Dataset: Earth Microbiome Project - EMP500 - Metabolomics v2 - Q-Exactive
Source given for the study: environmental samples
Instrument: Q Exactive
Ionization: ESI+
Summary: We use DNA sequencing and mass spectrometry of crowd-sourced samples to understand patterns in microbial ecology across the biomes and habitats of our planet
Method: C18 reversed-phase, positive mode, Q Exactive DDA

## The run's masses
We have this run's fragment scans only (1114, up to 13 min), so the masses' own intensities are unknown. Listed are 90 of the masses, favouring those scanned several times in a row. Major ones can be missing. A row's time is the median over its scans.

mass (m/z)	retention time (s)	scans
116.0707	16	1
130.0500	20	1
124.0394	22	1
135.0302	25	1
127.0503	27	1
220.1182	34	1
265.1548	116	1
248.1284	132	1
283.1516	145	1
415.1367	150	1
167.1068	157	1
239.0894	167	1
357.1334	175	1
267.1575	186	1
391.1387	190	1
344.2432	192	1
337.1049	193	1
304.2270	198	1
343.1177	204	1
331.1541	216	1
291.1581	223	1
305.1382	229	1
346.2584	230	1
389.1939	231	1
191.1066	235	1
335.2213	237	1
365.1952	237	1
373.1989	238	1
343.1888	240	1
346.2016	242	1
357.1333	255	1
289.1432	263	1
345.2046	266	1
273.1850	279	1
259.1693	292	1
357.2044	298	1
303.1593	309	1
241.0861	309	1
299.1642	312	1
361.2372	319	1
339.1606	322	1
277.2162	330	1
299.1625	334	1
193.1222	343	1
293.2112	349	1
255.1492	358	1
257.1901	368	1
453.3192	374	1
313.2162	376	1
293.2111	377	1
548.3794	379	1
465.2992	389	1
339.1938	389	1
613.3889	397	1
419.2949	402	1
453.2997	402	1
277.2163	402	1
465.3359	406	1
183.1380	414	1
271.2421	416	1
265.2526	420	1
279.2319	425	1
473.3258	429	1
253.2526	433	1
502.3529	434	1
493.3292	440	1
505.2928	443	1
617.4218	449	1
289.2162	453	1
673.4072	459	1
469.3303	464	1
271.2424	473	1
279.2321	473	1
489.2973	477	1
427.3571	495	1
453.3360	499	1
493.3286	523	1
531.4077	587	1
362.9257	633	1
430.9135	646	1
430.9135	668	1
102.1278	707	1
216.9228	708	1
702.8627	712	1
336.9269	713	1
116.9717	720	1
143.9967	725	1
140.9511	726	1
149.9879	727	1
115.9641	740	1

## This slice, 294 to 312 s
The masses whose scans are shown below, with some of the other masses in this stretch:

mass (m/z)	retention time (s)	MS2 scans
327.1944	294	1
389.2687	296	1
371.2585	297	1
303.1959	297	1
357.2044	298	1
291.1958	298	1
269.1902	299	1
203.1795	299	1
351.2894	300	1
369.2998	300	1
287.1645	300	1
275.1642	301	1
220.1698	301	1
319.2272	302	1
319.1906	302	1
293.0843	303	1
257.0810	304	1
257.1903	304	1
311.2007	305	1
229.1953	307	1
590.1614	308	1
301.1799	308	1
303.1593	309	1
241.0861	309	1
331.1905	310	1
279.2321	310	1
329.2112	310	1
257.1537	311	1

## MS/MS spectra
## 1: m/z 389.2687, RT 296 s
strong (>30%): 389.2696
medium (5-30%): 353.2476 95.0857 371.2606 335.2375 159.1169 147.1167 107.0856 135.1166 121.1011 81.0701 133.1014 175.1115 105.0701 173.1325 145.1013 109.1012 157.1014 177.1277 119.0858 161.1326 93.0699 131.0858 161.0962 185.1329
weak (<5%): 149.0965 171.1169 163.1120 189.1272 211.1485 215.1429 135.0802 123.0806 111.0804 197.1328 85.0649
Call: The ion is C24H37O4+. Class: Steroids and steroid derivatives.
Peak formulas, by exact mass: 81.0701 = C6H9+; 85.0649 = C5H9O+; 93.0699 = C7H9+; 95.0857 = C7H11+; 105.0701 = C8H9+; 107.0856 = C8H11+; 109.1012 = C8H13+; 111.0804 = C7H11O+; 119.0858 = C9H11+; 123.0806 = C8H11O+; 135.0802 = C9H11O+; 149.0965 = C10H13O+; 161.0962 = C11H13O+; 161.1326 = C12H17+; 163.1120 = C11H15O+; 175.1115 = C12H15O+; 177.1277 = C12H17O+; 185.1329 = C14H17+; 189.1272 = C13H17O+; 197.1328 = C15H17+ (loss of C9H20O4); 211.1485 = C16H19+ (loss of C8H18O4); 215.1429 = C15H19O+ (loss of C9H18O3); 335.2375 = C24H31O+ (loss of 3 H2O); 353.2476 = C24H33O2+ (loss of 2 H2O); 389.2696 = C24H37O4+ precursor

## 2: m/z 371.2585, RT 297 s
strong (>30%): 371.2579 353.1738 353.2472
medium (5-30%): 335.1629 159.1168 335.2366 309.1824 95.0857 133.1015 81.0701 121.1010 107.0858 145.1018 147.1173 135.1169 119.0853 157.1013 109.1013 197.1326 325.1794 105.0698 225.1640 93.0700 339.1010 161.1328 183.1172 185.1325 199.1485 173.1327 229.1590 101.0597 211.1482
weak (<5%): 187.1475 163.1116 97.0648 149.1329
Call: C24H35O3+; most likely C24H38O5 as [M+H-2H2O]+. No structure assigned.
Possible structures for C24H38O5 [M+H-2H2O]+ (probability): CC(CCC(=O)O)C1CCC2C3C(=CC(O)C12C)C1(C)CCC(O)CC1CC3O 0.08; CC(CCC(=O)O)C1CCC2C3C(=O)C(O)C4CC(O)CCC4(C)C3CCC12C 0.06; CC(CCC(=O)O)C1CCC2C3C(O)CC4CC(O)CCC4(C)C3C(=O)CC12C 0.04; none of these 0.82
Peak formulas, by exact mass: 81.0701 = C6H9+; 93.0700 = C7H9+; 95.0857 = C7H11+; 97.0648 = C6H9O+; 101.0597 = C5H9O2+; 105.0698 = C8H9+; 107.0858 = C8H11+; 109.1013 = C8H13+; 119.0853 = C9H11+; 149.1329 = C11H17+; 161.1328 = C12H17+; 163.1116 = C11H15O+; 183.1172 = C14H15+ (loss of C10H20O3); 185.1325 = C14H17+ (loss of C10H18O3); 187.1475 = C14H19+ (loss of C10H16O3); 197.1326 = C15H17+ (loss of C9H18O3); 199.1485 = C15H19+ (loss of C9H16O3); 211.1482 = C16H19+ (loss of C8H16O3); 225.1640 = C17H21+ (loss of C7H14O3); 229.1590 = C16H21O+ (loss of C8H14O2); 335.2366 = C24H31O+ (loss of 2 H2O); 353.2472 = C24H33O2+ (loss of H2O); 371.2579 = C24H35O3+ precursor

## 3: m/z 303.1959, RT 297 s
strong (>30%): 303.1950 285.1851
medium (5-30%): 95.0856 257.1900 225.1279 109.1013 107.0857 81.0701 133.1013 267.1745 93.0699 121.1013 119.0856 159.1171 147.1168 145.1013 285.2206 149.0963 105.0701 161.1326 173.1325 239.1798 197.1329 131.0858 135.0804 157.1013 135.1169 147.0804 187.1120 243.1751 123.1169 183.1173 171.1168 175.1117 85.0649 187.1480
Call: Level 3: related to the [M+H]+ ion of 3,8,12,16-tetramethyl-7,18-dioxatricyclo[13.3.0.06,8]octadeca-2,11,15-trien-17-one, CC1=CCCC2(C)OC2CCC(C)=CC2OC(=O)C(C)=C2CC1, with -CH2 (-14.0157 Da). Ion C19H27O3+, neutral C19H26O3. Treat the relationship as a lead only.
Peak formulas, by exact mass: 81.0701 = C6H9+; 85.0649 = C5H9O+; 93.0699 = C7H9+; 95.0856 = C7H11+; 105.0701 = C8H9+ (loss of C11H18O3); 107.0857 = C8H11+ (loss of C11H16O3); 109.1013 = C8H13+ (loss of C11H14O3); 119.0856 = C9H11+ (loss of C10H16O3); 135.0804 = C9H11O+ (loss of C10H16O2); 147.0804 = C10H11O+ (loss of C9H16O2); 149.0963 = C10H13O+ (loss of C9H14O2); 175.1117 = C12H15O+ (loss of C7H12O2); 183.1173 = C14H15+ (loss of C5H12O3); 187.1120 = C13H15O+ (loss of C6H12O2); 197.1329 = C15H17+ (loss of C4H10O3); 225.1279 = C16H17O+; 239.1798 = C18H23+ (loss of CH2O2 + H2O); 243.1751 = C17H23O+ (loss of C2H4O2); 257.1900 = C18H25O+ (loss of CH2O2); 267.1745 = C19H23O+ (loss of 2 H2O); 285.1851 = C19H25O2+ (loss of H2O); 303.1950 = C19H27O3+ precursor

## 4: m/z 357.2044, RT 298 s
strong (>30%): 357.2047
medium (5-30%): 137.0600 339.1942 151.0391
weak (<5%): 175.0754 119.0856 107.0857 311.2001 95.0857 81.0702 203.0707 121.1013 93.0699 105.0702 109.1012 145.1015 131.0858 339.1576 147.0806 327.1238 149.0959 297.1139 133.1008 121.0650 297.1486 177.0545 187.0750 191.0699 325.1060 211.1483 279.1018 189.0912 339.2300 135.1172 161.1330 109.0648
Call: Best ion formula, uncertain: C20H30NaO4+. Another ion of the same compound would help confirm this.
Peak formulas, by exact mass: 81.0702 = C6H9+; 93.0699 = C7H9+; 95.0857 = C7H11+; 105.0702 = C8H9+; 107.0857 = C8H11+; 109.0648 = C7H9O+; 109.1012 = C8H13+; 119.0856 = C9H11+; 121.0650 = C8H9O+; 137.0600 = C8H9O2+; 147.0806 = C10H11O+; 149.0959 = C10H13O+; 151.0391 = C8H7O3+; 161.1330 = C12H17+ (loss of C8H13NaO4); 175.0754 = C11H11O2+ (loss of C9H19NaO2); 177.0545 = C10H9O3+ (loss of C10H21NaO); 187.0750 = C12H11O2+; 189.0912 = C12H13O2+ (loss of C8H17NaO2); 191.0699 = C11H11O3+ (loss of C9H19NaO); 203.0707 = C12H11O3+; 211.1483 = C16H19+; 339.1942 = C20H28NaO3+ (loss of H2O); 357.2047 = C20H30NaO4+ precursor

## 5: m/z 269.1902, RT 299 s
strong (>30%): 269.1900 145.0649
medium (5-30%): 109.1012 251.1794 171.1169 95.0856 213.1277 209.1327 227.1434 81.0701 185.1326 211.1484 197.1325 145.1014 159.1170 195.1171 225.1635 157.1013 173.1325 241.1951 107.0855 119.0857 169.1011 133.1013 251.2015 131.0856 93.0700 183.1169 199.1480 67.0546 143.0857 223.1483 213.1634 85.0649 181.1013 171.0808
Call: The ion is C19H25O+.
Peak formulas, by exact mass: 67.0546 = C5H7+; 81.0701 = C6H9+ (loss of C13H16O); 85.0649 = C5H9O+ (loss of C14H16); 93.0700 = C7H9+ (loss of C12H16O); 95.0856 = C7H11+ (loss of C12H14O); 107.0855 = C8H11+ (loss of C11H14O); 109.1012 = C8H13+ (loss of C11H12O); 119.0857 = C9H11+ (loss of C10H14O); 143.0857 = C11H11+ (loss of C8H14O); 145.0649 = C10H9O+ (loss of C9H16); 169.1011 = C13H13+ (loss of C6H12O); 171.0808 = C12H11O+ (loss of C7H14); 181.1013 = C14H13+ (loss of C5H12O); 183.1169 = C14H15+ (loss of C5H10O); 185.1326 = C14H17+ (loss of C5H8O); 195.1171 = C15H15+ (loss of C4H10O); 197.1325 = C15H17+ (loss of C4H8O); 199.1480 = C15H19+ (loss of C4H6O); 209.1327 = C16H17+ (loss of C3H8O); 211.1484 = C16H19+ (loss of C3H6O); 213.1277 = C15H17O+ (loss of C4H8); 213.1634 = C16H21+ (loss of C3H4O); 223.1483 = C17H19+ (loss of C2H6O); 225.1635 = C17H21+ (loss of C2H4O); 227.1434 = C16H19O+ (loss of C3H6); 241.1951 = C18H25+ (loss of CO); 251.1794 = C19H23+ (loss of H2O); 269.1900 = C19H25O+ precursor

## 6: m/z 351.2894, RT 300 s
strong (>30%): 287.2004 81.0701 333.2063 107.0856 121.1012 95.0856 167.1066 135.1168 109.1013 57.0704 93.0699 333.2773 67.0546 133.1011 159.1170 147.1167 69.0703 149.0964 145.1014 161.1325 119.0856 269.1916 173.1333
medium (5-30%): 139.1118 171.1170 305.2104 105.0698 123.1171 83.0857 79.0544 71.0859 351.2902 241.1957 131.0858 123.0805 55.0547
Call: The ion is C22H39O3+.
Peak formulas, by exact mass: 55.0547 = C4H7+; 57.0704 = C4H9+; 67.0546 = C5H7+; 69.0703 = C5H9+; 71.0859 = C5H11+; 79.0544 = C6H7+; 81.0701 = C6H9+; 83.0857 = C6H11+; 93.0699 = C7H9+; 95.0856 = C7H11+; 105.0698 = C8H9+; 107.0856 = C8H11+; 109.1013 = C8H13+; 119.0856 = C9H11+; 123.0805 = C8H11O+; 123.1171 = C9H15+; 139.1118 = C9H15O+; 149.0964 = C10H13O+; 161.1325 = C12H17+ (loss of C10H22O3); 167.1066 = C10H15O2+ (loss of C12H24O); 351.2902 = C22H39O3+ precursor

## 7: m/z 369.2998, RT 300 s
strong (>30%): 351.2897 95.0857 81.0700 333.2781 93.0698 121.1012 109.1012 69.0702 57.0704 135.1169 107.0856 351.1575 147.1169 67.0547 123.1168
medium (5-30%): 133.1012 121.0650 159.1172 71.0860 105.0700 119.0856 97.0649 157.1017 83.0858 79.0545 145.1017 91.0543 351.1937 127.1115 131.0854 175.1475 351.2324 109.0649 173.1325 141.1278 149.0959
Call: The ion is C22H41O4+.
Peak formulas, by exact mass: 57.0704 = C4H9+; 67.0547 = C5H7+; 69.0702 = C5H9+; 71.0860 = C5H11+; 79.0545 = C6H7+; 81.0700 = C6H9+; 83.0858 = C6H11+; 91.0543 = C7H7+; 93.0698 = C7H9+; 95.0857 = C7H11+; 97.0649 = C6H9O+; 105.0700 = C8H9+; 107.0856 = C8H11+; 109.0649 = C7H9O+; 109.1012 = C8H13+; 119.0856 = C9H11+; 121.0650 = C8H9O+; 123.1168 = C9H15+; 127.1115 = C8H15O+; 141.1278 = C9H17O+; 149.0959 = C10H13O+; 175.1475 = C13H19+; 333.2781 = C22H37O2+ (loss of 2 H2O); 351.2897 = C22H39O3+ (loss of H2O)

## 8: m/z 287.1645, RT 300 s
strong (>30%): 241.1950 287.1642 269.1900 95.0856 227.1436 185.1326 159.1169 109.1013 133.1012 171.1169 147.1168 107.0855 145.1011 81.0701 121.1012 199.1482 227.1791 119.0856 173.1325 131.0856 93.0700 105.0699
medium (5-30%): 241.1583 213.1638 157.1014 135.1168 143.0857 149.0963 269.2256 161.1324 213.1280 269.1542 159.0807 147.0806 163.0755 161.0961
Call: The ion is C18H23O3+.
Peak formulas, by exact mass: 81.0701 = C6H9+; 93.0700 = C7H9+ (loss of C11H14O3); 95.0856 = C7H11+ (loss of C11H12O3); 105.0699 = C8H9+ (loss of C10H14O3); 107.0855 = C8H11+ (loss of C10H12O3); 109.1013 = C8H13+ (loss of C10H10O3); 119.0856 = C9H11+ (loss of C9H12O3); 143.0857 = C11H11+ (loss of C7H12O3); 147.0806 = C10H11O+ (loss of C8H12O2); 149.0963 = C10H13O+ (loss of C8H10O2); 159.0807 = C11H11O+ (loss of C7H12O2); 161.0961 = C11H13O+ (loss of C7H10O2); 161.1324 = C12H17+ (loss of C6H6O3); 163.0755 = C10H11O2+ (loss of C8H12O); 185.1326 = C14H17+ (loss of C4H6O3); 199.1482 = C15H19+ (loss of C3H4O3); 213.1280 = C15H17O+ (loss of C3H6O2); 213.1638 = C16H21+ (loss of C2H2O3); 227.1436 = C16H19O+ (loss of C2H4O2); 241.1583 = C17H21O+ (loss of CH2O2); 269.1542 = C18H21O2+ (loss of H2O); 287.1642 = C18H23O3+ precursor

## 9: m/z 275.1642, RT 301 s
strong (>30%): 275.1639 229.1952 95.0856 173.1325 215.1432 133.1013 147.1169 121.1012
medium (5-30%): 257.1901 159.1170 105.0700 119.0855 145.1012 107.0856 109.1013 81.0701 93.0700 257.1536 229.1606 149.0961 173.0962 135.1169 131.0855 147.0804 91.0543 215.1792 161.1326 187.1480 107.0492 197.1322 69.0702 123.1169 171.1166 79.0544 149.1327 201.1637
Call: The ion is C17H23O3+.
Possible structures for C17H22O3 [M+H]+ (probability): Podocarpic acid, CC1(C(=O)O)CCCC2(C)c3cc(O)ccc3CCC12 0.43; 13-Hydroxy-8,11,13-podocarpatrien-18-oic acid, CC1(C(=O)O)CCCC2(C)c3ccc(O)cc3CCC12 0.06; CC12CCC(=O)C=C1CCC1C2=CCCC1(C)C(=O)O 0.05; none of these 0.46
Peak formulas, by exact mass: 69.0702 = C5H9+; 79.0544 = C6H7+ (loss of C11H16O3); 81.0701 = C6H9+ (loss of C11H14O3); 91.0543 = C7H7+ (loss of C10H16O3); 93.0700 = C7H9+ (loss of C10H14O3); 95.0856 = C7H11+ (loss of C10H12O3); 105.0700 = C8H9+ (loss of C9H14O3); 107.0492 = C7H7O+ (loss of C10H16O2); 107.0856 = C8H11+ (loss of C9H12O3); 109.1013 = C8H13+ (loss of C9H10O3); 119.0855 = C9H11+ (loss of C8H12O3); 123.1169 = C9H15+ (loss of C8H8O3); 147.0804 = C10H11O+ (loss of C7H12O2); 149.0961 = C10H13O+ (loss of C7H10O2); 149.1327 = C11H17+ (loss of C6H6O3); 161.1326 = C12H17+ (loss of C5H6O3); 173.0962 = C12H13O+ (loss of C5H10O2); 187.1480 = C14H19+ (loss of C3H4O3); 197.1322 = C15H17+ (loss of C2H6O3); 201.1637 = C15H21+ (loss of C2H2O3); 215.1432 = C15H19O+ (loss of C2H4O2); 257.1536 = C17H21O2+ (loss of H2O); 275.1639 = C17H23O3+ precursor

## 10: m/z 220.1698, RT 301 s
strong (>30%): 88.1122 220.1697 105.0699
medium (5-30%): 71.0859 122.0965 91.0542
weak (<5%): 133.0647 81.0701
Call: C14H22NO+; most likely C14H21NO as [M+H]+. No structure assigned.
Peak formulas, by exact mass: 71.0859 = C5H11+ (loss of C9H11NO); 88.1122 = C5H14N+ (loss of C9H8O); 91.0542 = C7H7+ (loss of C7H15NO); 105.0699 = C8H9+ (loss of C6H13NO); 122.0965 = C8H12N+ (loss of C6H10O); 220.1697 = C14H22NO+ precursor

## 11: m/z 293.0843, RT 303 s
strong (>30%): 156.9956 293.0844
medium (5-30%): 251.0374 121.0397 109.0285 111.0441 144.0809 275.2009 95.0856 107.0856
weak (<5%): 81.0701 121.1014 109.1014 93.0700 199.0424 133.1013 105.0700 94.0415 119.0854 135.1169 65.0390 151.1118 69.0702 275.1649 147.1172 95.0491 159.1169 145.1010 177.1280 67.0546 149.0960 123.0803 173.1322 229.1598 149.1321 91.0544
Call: Tentatively 4-((4-Isopropoxyphenyl)sulfonyl)phenol, CC(C)Oc1ccc(S(=O)(=O)c2ccc(O)cc2)cc1 (C15H16O4S, [M+H]+).
Possible structures for C15H16O4S [M+H]+ (probability): 4-((4-Isopropoxyphenyl)sulfonyl)phenol, CC(C)Oc1ccc(S(=O)(=O)c2ccc(O)cc2)cc1 0.51; none of these 0.49
Peak formulas, by exact mass: 81.0701 = C6H9+; 95.0856 = C7H11+ (loss of C8H6O4S); 107.0856 = C8H11+ (loss of C7H6O4S); 109.0285 = C6H5O2+ (loss of C9H12O2S); 109.1014 = C8H13+ (loss of C7H4O4S); 111.0441 = C6H7O2+ (loss of C9H10O2S); 156.9956 = C6H5O3S+ (loss of C9H12O); 251.0374 = C12H11O4S+ (loss of C3H6); 293.0844 = C15H17O4S+ precursor

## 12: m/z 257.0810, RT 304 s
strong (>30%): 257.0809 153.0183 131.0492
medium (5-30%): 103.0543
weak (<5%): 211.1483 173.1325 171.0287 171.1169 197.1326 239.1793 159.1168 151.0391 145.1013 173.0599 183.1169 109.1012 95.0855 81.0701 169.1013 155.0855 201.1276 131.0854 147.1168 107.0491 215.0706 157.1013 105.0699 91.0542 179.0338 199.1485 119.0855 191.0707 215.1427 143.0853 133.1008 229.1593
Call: C15H13O4+; most likely C15H12O4 as [M+H]+. No structure assigned.
Possible structures for C15H12O4 [M+H]+ (probability): Pinocembrin, O=C1CC(c2ccccc2)Oc2cc(O)cc(O)c21 0.49; Pinocembrin chalcone, O=C(C=Cc1ccccc1)c1c(O)cc(O)cc1O 0.08; none of these 0.43
Peak formulas, by exact mass: 103.0543 = C8H7+ (loss of C7H6O4); 131.0492 = C9H7O+ (loss of C6H6O3); 151.0391 = C8H7O3+ (loss of C7H6O); 153.0183 = C7H5O4+ (loss of C8H8); 173.0599 = C11H9O2+ (loss of C4H4O2); 257.0809 = C15H13O4+ precursor

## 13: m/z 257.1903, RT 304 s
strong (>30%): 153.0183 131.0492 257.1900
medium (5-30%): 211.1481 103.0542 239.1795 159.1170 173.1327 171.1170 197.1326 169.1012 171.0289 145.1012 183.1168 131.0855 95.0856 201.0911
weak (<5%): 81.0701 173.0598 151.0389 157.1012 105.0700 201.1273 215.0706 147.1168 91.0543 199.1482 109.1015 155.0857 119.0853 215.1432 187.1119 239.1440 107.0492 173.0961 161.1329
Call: The ion is C18H25O+.

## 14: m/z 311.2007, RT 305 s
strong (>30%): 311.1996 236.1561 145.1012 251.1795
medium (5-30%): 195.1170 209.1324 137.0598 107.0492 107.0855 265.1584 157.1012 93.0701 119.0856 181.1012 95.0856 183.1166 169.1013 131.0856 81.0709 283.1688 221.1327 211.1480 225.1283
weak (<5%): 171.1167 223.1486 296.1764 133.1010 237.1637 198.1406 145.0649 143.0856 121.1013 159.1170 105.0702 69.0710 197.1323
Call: The ion is C21H27O2+.
Possible structures (probability): Methyl 7,15-dihydroxydehydroabietate, COC(=O)C1(C)CCCC2(C)c3ccc(C(C)(C)O)cc3C(O)CC12 as [M+H-2H2O]+ 0.19; COC(=O)C1(C)CCCC2(C)C1=CC(O)c1cc(C(C)C)ccc12 as [M+H-H2O]+ 0.17; none of these 0.64
Peak formulas, by exact mass: 93.0701 = C7H9+; 95.0856 = C7H11+; 107.0492 = C7H7O+; 107.0855 = C8H11+; 119.0856 = C9H11+ (loss of C12H16O2); 137.0598 = C8H9O2+ (loss of C13H18); 143.0856 = C11H11+ (loss of C10H16O2); 145.0649 = C10H9O+ (loss of C11H18O); 169.1013 = C13H13+ (loss of C8H14O2); 181.1012 = C14H13+ (loss of C7H14O2); 183.1166 = C14H15+ (loss of C7H12O2); 195.1170 = C15H15+ (loss of C6H12O2); 209.1324 = C16H17+ (loss of C5H10O2); 211.1480 = C16H19+ (loss of C5H8O2); 221.1327 = C17H17+ (loss of C4H10O2); 223.1486 = C17H19+ (loss of C4H8O2); 225.1283 = C16H17O+ (loss of C5H10O); 236.1561 = C18H20+•; 237.1637 = C18H21+ (loss of C3H6O2); 251.1795 = C19H23+ (loss of C2H4O2); 265.1584 = C19H21O+ (loss of C2H6O); 283.1688 = C19H23O2+ (loss of C2H4); 311.1996 = C21H27O2+ precursor

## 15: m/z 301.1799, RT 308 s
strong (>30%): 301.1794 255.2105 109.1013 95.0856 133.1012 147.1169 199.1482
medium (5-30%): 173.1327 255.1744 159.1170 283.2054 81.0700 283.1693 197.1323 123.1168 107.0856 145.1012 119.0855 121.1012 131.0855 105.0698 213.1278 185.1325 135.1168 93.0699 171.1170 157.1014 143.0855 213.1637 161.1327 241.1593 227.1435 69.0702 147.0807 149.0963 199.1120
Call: The ion is C19H25O3+.
Peak formulas, by exact mass: 69.0702 = C5H9+; 81.0700 = C6H9+; 93.0699 = C7H9+; 95.0856 = C7H11+; 105.0698 = C8H9+ (loss of C11H16O3); 107.0856 = C8H11+ (loss of C11H14O3); 109.1013 = C8H13+ (loss of C11H12O3); 119.0855 = C9H11+ (loss of C10H14O3); 123.1168 = C9H15+ (loss of C10H10O3); 143.0855 = C11H11+ (loss of C8H14O3); 147.0807 = C10H11O+ (loss of C9H14O2); 149.0963 = C10H13O+ (loss of C9H12O2); 161.1327 = C12H17+ (loss of C7H8O3); 185.1325 = C14H17+ (loss of C5H8O3); 197.1323 = C15H17+ (loss of C4H8O3); 199.1120 = C14H15O+ (loss of C5H10O2); 199.1482 = C15H19+ (loss of C4H6O3); 213.1278 = C15H17O+ (loss of C4H8O2); 213.1637 = C16H21+ (loss of C3H4O3); 227.1435 = C16H19O+ (loss of C3H6O2); 241.1593 = C17H21O+ (loss of C2H4O2); 255.1744 = C18H23O+ (loss of CH2O2); 283.1693 = C19H23O2+ (loss of H2O); 301.1794 = C19H25O3+ precursor

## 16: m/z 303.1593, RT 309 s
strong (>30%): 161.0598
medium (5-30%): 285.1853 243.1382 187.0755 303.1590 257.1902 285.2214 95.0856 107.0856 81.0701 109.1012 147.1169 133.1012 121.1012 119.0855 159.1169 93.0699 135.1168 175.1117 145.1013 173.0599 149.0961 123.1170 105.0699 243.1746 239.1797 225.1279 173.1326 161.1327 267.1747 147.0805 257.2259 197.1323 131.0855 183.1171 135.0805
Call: C18H23O4+; most likely C18H22O4 as [M+H]+. No structure assigned.
Possible structures for C18H22O4 [M+H]+ (probability): COC(=O)C1(C)CCCC2(C)c3ccc(O)cc3C(=O)CC12 0.10; COC(=O)C1(C)CCCC2(C)c3cc(O)c(O)cc3C=CC12 0.08; COC(=O)C1(C)CCCC2(C)c3cc(O)ccc3C(=O)CC12 (in silico) 0.03; none of these 0.79
Peak formulas, by exact mass: 81.0701 = C6H9+; 93.0699 = C7H9+; 95.0856 = C7H11+; 105.0699 = C8H9+ (loss of C10H14O4); 107.0856 = C8H11+ (loss of C10H12O4); 109.1012 = C8H13+ (loss of C10H10O4); 119.0855 = C9H11+ (loss of C9H12O4); 123.1170 = C9H15+ (loss of C9H8O4); 135.0805 = C9H11O+ (loss of C9H12O3); 147.0805 = C10H11O+ (loss of C8H12O3); 149.0961 = C10H13O+ (loss of C8H10O3); 161.0598 = C10H9O2+ (loss of C8H14O2); 161.1327 = C12H17+ (loss of C6H6O4); 173.0599 = C11H9O2+ (loss of C7H14O2); 175.1117 = C12H15O+ (loss of C6H8O3); 183.1171 = C14H15+ (loss of C4H8O4); 187.0755 = C12H11O2+ (loss of C6H12O2); 197.1323 = C15H17+ (loss of C3H6O4); 225.1279 = C16H17O+ (loss of C2H6O3); 243.1382 = C16H19O2+ (loss of C2H4O2); 303.1590 = C18H23O4+ precursor

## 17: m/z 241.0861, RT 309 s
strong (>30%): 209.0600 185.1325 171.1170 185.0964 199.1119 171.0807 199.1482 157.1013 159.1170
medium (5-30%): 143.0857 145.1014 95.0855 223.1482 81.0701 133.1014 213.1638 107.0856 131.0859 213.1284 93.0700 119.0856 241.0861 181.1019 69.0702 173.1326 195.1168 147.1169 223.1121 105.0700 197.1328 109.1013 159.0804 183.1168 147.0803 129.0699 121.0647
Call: The ion is C15H13O3+.

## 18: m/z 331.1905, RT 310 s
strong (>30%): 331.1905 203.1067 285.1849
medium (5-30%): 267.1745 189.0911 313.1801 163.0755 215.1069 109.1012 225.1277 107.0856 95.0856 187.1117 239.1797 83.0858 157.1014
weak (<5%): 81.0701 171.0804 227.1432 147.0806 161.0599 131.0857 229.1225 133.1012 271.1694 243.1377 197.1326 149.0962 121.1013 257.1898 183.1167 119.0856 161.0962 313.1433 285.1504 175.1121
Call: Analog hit: 7-hydroxy-1,4a-dimethyl-9-oxo-7-propan-2-yl-2,3,4,4b,5,6,10,10a-octahydrophenanthrene-1-carboxylic acid | CC(C)C1(O)C=C2C(=O)CC3C(C)(C(=O)O)CCCC3(C)C2CC1 | [M+H-H2O]+ | delta +13.9793 | +O -H2. That gives C20H27O4+. The formula is firmer than the structure.
Peak formulas, by exact mass: 81.0701 = C6H9+; 95.0856 = C7H11+; 107.0856 = C8H11+; 109.1012 = C8H13+; 119.0856 = C9H11+; 147.0806 = C10H11O+ (loss of C10H16O3); 149.0962 = C10H13O+ (loss of C10H14O3); 161.0599 = C10H9O2+ (loss of C10H18O2); 161.0962 = C11H13O+ (loss of C9H14O3); 163.0755 = C10H11O2+ (loss of C10H16O2); 175.1121 = C12H15O+ (loss of C8H12O3); 187.1117 = C13H15O+ (loss of C7H12O3); 189.0911 = C12H13O2+ (loss of C8H14O2); 197.1326 = C15H17+ (loss of C5H10O4); 203.1067 = C13H15O2+ (loss of C7H12O2); 215.1069 = C14H15O2+ (loss of C6H12O2); 225.1277 = C16H17O+ (loss of C4H10O3); 227.1432 = C16H19O+ (loss of C4H8O3); 229.1225 = C15H17O2+ (loss of C5H10O2); 243.1377 = C16H19O2+ (loss of C4H8O2); 257.1898 = C18H25O+ (loss of C2H2O3); 267.1745 = C19H23O+ (loss of CH2O2 + H2O); 271.1694 = C18H23O2+ (loss of C2H4O2); 285.1849 = C19H25O2+ (loss of CH2O2); 313.1801 = C20H25O3+ (loss of H2O); 331.1905 = C20H27O4+ precursor

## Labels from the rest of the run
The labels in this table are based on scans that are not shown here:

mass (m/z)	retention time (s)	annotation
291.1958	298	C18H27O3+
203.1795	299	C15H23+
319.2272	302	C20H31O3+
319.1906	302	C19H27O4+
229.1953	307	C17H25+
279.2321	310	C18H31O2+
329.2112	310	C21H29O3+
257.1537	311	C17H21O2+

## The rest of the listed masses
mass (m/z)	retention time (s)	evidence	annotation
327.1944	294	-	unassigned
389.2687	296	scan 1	C24H37O4+
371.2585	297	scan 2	probably C24H38O5 [M+H-2H2O]+
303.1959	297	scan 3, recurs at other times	probably C19H26O3 [M+H]+ (perhaps background, or a peak's tail)
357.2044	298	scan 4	tentatively C20H30NaO4+
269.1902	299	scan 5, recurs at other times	C19H25O+ (perhaps background, or a peak's tail)
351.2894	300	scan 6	C22H39O3+
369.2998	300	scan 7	C22H41O4+
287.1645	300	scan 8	C18H23O3+
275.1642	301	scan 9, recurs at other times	C17H23O3+ (perhaps background, or a peak's tail)
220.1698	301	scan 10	probably C14H21NO [M+H]+
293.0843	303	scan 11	tentatively 4-((4-Isopropoxyphenyl)sulfonyl)phenol, C15H16O4S [M+H]+, usually a lab contaminant
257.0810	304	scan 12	probably C15H12O4 [M+H]+
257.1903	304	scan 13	probably C18H25O+
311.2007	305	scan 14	C21H27O2+
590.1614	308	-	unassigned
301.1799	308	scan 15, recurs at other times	C19H25O3+ (perhaps background, or a peak's tail)
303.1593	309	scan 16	probably C18H22O4 [M+H]+
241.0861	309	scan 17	probably C15H13O3+
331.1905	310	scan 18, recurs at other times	C20H27O4+ (perhaps background, or a peak's tail)